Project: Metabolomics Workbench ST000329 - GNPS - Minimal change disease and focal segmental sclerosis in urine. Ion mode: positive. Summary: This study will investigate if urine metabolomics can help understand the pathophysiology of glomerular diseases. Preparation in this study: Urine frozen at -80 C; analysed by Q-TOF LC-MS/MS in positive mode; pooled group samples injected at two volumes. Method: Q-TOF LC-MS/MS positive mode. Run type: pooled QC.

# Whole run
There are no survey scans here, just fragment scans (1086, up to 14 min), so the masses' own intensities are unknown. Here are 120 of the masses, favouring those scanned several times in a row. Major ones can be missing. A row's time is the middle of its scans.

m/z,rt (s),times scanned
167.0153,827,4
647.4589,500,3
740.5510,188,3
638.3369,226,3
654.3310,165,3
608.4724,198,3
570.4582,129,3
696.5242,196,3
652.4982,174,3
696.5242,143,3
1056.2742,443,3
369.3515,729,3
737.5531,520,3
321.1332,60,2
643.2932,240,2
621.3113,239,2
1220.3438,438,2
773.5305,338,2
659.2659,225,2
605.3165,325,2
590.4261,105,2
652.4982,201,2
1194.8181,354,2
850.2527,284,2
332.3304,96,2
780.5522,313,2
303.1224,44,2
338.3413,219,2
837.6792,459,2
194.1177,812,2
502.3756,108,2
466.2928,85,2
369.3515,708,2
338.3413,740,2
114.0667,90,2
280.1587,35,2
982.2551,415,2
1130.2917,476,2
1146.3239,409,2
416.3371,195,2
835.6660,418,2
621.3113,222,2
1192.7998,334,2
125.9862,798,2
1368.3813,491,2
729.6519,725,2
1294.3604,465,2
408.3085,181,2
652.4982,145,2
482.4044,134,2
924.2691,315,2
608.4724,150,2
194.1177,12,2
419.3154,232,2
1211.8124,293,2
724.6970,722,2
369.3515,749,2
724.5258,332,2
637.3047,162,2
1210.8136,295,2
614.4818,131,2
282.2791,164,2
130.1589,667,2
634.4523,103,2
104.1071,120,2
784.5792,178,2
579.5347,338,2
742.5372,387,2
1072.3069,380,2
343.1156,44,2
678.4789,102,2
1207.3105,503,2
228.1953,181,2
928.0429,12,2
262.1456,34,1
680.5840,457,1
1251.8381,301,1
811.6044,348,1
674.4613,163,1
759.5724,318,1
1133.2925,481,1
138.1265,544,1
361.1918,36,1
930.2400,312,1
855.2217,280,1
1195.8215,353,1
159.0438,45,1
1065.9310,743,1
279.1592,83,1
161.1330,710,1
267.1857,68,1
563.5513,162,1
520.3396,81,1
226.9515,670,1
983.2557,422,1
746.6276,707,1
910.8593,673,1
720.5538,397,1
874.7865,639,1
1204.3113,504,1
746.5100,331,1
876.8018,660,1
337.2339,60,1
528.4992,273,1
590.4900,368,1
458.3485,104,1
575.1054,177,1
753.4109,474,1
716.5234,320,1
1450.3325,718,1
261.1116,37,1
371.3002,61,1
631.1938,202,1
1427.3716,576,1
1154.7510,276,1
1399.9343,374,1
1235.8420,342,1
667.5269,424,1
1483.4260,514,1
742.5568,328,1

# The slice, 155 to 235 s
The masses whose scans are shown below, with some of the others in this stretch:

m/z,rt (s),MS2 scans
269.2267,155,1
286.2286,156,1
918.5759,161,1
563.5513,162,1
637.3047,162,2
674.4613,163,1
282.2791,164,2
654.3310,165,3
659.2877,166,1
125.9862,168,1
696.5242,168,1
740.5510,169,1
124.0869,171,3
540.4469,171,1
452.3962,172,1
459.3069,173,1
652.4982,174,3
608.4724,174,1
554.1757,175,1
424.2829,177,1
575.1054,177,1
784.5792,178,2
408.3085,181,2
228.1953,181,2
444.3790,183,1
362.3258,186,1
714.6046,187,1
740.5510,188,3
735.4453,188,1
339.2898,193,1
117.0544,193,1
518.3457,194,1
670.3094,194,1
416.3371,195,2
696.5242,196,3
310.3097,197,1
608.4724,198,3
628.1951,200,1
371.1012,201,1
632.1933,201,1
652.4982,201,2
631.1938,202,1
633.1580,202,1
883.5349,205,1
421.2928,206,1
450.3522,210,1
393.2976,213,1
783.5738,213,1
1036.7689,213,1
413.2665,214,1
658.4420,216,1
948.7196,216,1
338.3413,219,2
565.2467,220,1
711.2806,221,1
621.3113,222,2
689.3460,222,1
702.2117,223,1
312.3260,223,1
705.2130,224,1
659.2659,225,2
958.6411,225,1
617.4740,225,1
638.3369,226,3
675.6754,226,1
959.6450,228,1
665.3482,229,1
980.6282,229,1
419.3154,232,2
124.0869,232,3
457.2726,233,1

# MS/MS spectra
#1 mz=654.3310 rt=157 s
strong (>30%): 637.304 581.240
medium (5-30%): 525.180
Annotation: Best ion formula, uncertain: C33H54NO8P2+. The call may need more than this one scan.
Peak assignments: 525.180 = C25H35O8P2+ | 581.240 = C29H43O8P2+ (C4H11N lost) | 637.304 = C33H51O8P2+ (NH3 lost)
Candidates for C33H50O8P2 [M+NH4]+, with the chance of each: 0.30 CC(C)(C)c1ccc(OP2(=O)OCC3(CO2)COP(=O)(Oc2ccc(C(C)(C)C)cc2C(C)(C)C)OC3)c(C(C)(C)C)c1 | 0.70 none of these

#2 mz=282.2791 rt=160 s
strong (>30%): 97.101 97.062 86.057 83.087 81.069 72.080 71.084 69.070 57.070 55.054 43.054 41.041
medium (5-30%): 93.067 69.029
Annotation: Composition C18H36NO+; not identified further.
Peak assignments: 43.054 = C3H7+ | 55.054 = C4H7+ | 57.070 = C4H9+ | 69.070 = C5H9+ | 71.084 = C5H11+ | 72.080 = C4H10N+ | 81.069 = C6H9+ | 97.101 = C7H13+

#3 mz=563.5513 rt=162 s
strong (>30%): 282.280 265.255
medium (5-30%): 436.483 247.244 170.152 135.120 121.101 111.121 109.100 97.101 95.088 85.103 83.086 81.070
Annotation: Possibly a dimer of the ion at 282.280. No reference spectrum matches. Formula: undetermined.

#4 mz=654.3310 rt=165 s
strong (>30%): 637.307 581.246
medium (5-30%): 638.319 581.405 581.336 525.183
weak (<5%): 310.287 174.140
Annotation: Best ion formula, uncertain: C33H54NO8P2+. The call may need more than this one scan.

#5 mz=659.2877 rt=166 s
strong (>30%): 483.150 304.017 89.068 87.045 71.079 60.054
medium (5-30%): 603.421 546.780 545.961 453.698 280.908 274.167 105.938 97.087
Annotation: Best ion formula, uncertain: C33H50NaO8P2+. Another ion of the same compound would help confirm this.

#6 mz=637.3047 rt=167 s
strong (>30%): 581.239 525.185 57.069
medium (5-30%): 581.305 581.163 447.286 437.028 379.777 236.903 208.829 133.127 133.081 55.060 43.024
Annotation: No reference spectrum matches. Formula: undetermined. Mass differences fit C4H8 to 581.239.

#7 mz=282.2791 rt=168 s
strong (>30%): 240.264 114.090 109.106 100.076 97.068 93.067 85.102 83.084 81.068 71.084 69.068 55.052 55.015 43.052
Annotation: Likely formula C18H35NO ([M+H]+, ion C18H36NO+). Much of the strong signal is not assigned to this ion.

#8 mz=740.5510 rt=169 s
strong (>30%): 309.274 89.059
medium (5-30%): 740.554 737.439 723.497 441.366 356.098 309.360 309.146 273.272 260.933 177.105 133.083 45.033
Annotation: Best ion formula, uncertain: C38H78NO12+. Much of the strong signal is not assigned to this ion.

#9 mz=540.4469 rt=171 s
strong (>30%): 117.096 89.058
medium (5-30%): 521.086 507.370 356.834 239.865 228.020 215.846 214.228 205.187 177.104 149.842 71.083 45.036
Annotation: Best ion formula, uncertain: C28H62NO8+. A better scan would help confirm this. Much of the strong signal is not assigned to this ion.

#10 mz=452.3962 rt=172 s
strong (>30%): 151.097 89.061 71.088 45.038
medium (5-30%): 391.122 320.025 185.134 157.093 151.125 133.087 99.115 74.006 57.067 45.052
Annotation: Best ion formula, uncertain: C24H54NO6+. A better scan would help confirm this. Much of the strong signal is not assigned to this ion.

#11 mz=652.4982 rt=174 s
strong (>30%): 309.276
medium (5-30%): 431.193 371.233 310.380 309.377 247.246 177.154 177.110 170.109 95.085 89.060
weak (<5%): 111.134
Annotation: Best ion formula, uncertain: C34H70NO10+.

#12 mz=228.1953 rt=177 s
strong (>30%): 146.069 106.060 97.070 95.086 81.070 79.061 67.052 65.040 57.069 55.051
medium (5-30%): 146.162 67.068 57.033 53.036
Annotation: Composition C13H26NO2+; not identified further. Much of the strong signal is not assigned to this ion.

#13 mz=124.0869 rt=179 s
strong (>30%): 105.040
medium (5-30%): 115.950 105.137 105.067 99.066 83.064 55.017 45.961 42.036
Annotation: Likely formula C6H9N3 ([M+H]+, ion C6H10N3+). Much of the strong signal is not assigned to this ion.

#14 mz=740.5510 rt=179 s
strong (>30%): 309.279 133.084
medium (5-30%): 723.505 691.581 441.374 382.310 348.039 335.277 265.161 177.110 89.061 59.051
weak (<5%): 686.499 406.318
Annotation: Best ion formula, uncertain: C38H78NO12+. A better scan would help confirm this.
Peak assignments: 309.279 = C20H37O2+ | 335.277 = C18H39O5+ | 382.310 = C26H40NO+ | 686.499 = C34H72NO12+ (C4H6 lost)

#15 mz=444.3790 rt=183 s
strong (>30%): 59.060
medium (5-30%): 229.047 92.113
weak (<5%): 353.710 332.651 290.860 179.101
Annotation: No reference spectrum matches. Ranked ion formulas (unconfirmed): C24H50N3O4+ 0.12.

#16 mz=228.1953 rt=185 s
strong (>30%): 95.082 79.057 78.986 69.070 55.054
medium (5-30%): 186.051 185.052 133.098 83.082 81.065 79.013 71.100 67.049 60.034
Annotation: Composition C13H26NO2+; not identified further. Much of the strong signal is not assigned to this ion.

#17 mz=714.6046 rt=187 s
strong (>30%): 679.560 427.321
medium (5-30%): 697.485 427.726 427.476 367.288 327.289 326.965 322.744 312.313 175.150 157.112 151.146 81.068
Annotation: The fragments point to diacylglycerol: DG 17:0_25:6, C45H76O5, [M+NH4]+.
Peak assignments: 327.289 = C20H39O3+ | 427.321 = C28H43O3+ | 679.560 = C45H75O4+ (H2O + NH3 lost)

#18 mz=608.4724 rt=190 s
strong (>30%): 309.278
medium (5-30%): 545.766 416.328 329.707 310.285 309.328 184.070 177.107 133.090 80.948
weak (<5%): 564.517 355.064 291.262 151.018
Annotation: Likely formula C32H62O9 ([M+NH4]+, ion C32H66NO9+). A better scan would help confirm this.
Peak assignments: 309.278 = C20H37O2+
Candidates for C32H62O9 [M+NH4]+, with the chance of each: 0.15 CCCCCCCCC=CCCCCCCCC(=O)OCCOCCOCCOCCOCCOCCOCCO (in silico) | 0.85 none of these

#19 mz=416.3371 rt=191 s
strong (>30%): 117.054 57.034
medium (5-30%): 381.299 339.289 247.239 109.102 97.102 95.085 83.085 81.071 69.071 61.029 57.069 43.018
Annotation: Best ion formula, uncertain: C23H46NO5+.
Peak assignments: 43.018 = C2H3O+ | 57.069 = C4H9+ | 61.029 = C2H5O2+ | 83.085 = C6H11+ | 95.085 = C7H11+ | 97.102 = C7H13+ | 117.054 = C5H9O3+ | 339.289 = C21H39O3+ (C2H7NO2 lost) | 381.299 = C23H41O4+ (H2O + NH3 lost)

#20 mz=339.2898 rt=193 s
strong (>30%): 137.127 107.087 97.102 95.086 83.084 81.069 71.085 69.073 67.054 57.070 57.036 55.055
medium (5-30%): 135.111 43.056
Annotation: Composition C21H39O3+; not identified further. May be an in-source fragment. Much of the strong signal is not assigned to this ion.

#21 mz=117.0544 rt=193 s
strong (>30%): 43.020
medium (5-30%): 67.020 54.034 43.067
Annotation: Likely formula C5H8O3 ([M+H]+, ion C5H9O3+). Much of the strong signal is not assigned to this ion.

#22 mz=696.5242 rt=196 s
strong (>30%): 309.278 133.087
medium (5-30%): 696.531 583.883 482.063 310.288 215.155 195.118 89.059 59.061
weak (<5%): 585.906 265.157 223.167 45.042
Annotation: Best ion formula, uncertain: C36H74NO11+.
Peak assignments: 89.059 = C4H9O2+ | 223.167 = C14H23O2+ | 265.157 = C19H21O+ | 309.278 = C20H37O2+ | 696.531 = C36H74NO11+ precursor

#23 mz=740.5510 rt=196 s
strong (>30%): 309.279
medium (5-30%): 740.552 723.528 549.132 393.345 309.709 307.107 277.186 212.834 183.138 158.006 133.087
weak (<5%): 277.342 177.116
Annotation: Best ion formula, uncertain: C38H78NO12+.
Peak assignments: 183.138 = C11H19O2+ | 309.279 = C20H37O2+ | 740.552 = C38H78NO12+ precursor

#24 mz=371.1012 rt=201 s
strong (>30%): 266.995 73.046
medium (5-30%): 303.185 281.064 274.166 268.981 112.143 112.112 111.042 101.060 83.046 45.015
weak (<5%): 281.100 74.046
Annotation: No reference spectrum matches. Formula: undetermined.

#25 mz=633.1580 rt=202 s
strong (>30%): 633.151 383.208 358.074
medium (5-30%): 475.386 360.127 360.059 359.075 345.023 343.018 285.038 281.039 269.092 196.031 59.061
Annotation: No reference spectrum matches. Ranked ion formulas (unconfirmed): C28H29N2O15+ 0.13.

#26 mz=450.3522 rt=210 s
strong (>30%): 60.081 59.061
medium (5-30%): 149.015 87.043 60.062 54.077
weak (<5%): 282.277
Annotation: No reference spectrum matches. Formula: undetermined.

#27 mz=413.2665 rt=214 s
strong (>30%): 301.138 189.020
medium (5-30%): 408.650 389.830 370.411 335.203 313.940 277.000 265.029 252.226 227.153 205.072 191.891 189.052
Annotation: [M+Na]+ of C24H38O4; a weak lead is Diisooctyl phthalate, CC(C)CCCCCOC(=O)c1ccccc1C(=O)OCCCCCC(C)C or something close to it.

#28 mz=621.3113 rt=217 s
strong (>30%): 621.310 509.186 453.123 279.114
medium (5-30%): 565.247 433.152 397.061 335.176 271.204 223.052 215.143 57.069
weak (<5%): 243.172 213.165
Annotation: Likely formula C33H50O7P2 ([M+H]+, ion C33H51O7P2+). Likely class: Benzene and substituted derivatives.
Peak assignments: 57.069 = C4H9+ | 215.143 = C15H19O+ | 223.052 = C11H12O3P+ | 243.172 = C17H23O+ | 271.204 = C19H27O+ | 279.114 = C15H20O3P+ | 433.152 = C19H31O7P2+ | 453.123 = C21H27O7P2+ | 509.186 = C25H35O7P2+ | 565.247 = C29H43O7P2+ (C4H8 lost) | 621.310 = C33H51O7P2+ precursor

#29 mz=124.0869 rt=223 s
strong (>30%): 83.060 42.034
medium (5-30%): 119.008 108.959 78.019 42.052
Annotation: Composition C6H10N3+; not identified further. Likely class: Organonitrogen compounds.
Peak assignments: 42.034 = C2H4N+ (C4H6N2 lost) | 83.060 = C4H7N2+ (C2H3N lost)

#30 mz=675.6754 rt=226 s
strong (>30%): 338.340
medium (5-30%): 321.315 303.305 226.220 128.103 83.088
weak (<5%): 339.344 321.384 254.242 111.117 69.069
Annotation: Likely the lipid FA 22:1 amide (C22H43NO, [2M+H]+). Another ion of the same compound would help confirm this.
Peak assignments: 69.069 = C5H9+ | 303.305 = C22H39+ | 321.315 = C22H41O+ | 338.340 = C22H44NO+

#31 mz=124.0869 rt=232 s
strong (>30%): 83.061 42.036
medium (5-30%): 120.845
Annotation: Composition C6H10N3+; not identified further.
Peak assignments: 83.061 = C4H7N2+ (C2H3N lost)

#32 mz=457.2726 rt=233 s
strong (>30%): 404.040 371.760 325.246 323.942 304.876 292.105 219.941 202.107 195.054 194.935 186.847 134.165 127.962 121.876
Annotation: Best ion formula, uncertain: C26H42KO4+. Another ion of the same compound would help confirm this. Much of the strong signal is not assigned to this ion.

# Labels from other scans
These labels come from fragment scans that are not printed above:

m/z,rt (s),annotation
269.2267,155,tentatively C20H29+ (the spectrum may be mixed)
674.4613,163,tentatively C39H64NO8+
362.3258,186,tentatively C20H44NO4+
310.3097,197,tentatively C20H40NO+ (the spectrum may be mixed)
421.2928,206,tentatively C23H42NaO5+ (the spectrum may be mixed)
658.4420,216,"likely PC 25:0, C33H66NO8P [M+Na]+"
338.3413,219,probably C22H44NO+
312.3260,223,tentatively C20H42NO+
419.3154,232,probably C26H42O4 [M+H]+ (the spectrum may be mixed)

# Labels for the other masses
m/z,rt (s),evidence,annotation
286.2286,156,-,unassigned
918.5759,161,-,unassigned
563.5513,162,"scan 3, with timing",probably [2M+H]+ of the molecule that gives 282.2791 (C18H35NO)
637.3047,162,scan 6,unassigned
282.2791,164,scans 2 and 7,probably C18H35NO [M+H]+ (the spectrum may be mixed)
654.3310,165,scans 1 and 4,tentatively C33H54NO8P2+
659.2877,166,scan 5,tentatively C33H50NaO8P2+
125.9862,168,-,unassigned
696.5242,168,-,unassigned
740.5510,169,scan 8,tentatively C38H78NO12+ (the spectrum may be mixed)
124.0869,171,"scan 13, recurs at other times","probably C6H9N3 [M+H]+ (the spectrum may be mixed) (perhaps background, or a peak's tail)"
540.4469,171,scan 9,tentatively C28H62NO8+ (the spectrum may be mixed)
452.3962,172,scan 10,tentatively C24H54NO6+ (the spectrum may be mixed)
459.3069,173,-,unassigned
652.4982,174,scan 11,tentatively C34H70NO10+
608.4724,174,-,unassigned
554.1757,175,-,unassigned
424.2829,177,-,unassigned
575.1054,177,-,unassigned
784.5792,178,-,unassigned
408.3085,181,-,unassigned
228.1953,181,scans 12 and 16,probably C13H26NO2+ (the spectrum may be mixed)
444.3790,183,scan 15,unassigned
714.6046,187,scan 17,"DG 17:0_25:6, C45H76O5 [M+NH4]+"
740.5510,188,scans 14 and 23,tentatively C38H78NO12+
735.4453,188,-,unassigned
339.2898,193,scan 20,probably C21H39O3+ (the spectrum may be mixed)
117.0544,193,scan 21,probably C5H8O3 [M+H]+ (the spectrum may be mixed)
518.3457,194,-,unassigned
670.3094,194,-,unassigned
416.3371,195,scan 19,tentatively C23H46NO5+
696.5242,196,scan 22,tentatively C36H74NO11+
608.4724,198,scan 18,probably C32H62O9 [M+NH4]+
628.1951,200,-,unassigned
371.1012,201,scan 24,unassigned
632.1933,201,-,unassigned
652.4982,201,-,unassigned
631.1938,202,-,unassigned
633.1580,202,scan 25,unassigned
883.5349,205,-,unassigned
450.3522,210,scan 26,unassigned
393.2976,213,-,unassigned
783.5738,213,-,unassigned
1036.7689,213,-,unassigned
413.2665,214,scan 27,"tentatively Diisooctyl phthalate or an isomer, C24H38O4 [M+Na]+, usually a lab contaminant"
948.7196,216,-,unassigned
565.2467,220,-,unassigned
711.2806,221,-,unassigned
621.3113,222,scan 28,probably C33H50O7P2 [M+H]+
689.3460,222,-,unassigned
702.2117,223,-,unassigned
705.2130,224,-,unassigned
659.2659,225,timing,probably [M+K]+ of the molecule that gives 621.3113 (C33H50O7P2)
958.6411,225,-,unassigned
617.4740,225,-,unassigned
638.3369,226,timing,probably [M+NH4]+ of the molecule that gives 621.3113 (C33H50O7P2)
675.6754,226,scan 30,"likely FA 22:1 amide, C22H43NO [2M+H]+, usually a lab contaminant"
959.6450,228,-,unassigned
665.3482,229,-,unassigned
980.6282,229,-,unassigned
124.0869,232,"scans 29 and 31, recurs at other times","C6H10N3+ (perhaps background, or a peak's tail)"
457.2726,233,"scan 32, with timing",probably [M+K]+ of the molecule that gives 419.3154 (C26H42O4)

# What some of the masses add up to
- At 164 s, 2 masses probably come from one molecule, C18H35NO: 282.2791 [M+H]+ and 563.5513 [2M+H]+.
- At 222 s, 3 masses probably come from one molecule, C33H50O7P2: 621.3113 [M+H]+, 638.3369 [M+NH4]+ and 659.2659 [M+K]+.
- At 232 s, 2 masses probably come from one molecule, C26H42O4: 419.3154 [M+H]+ and 457.2726 [M+K]+.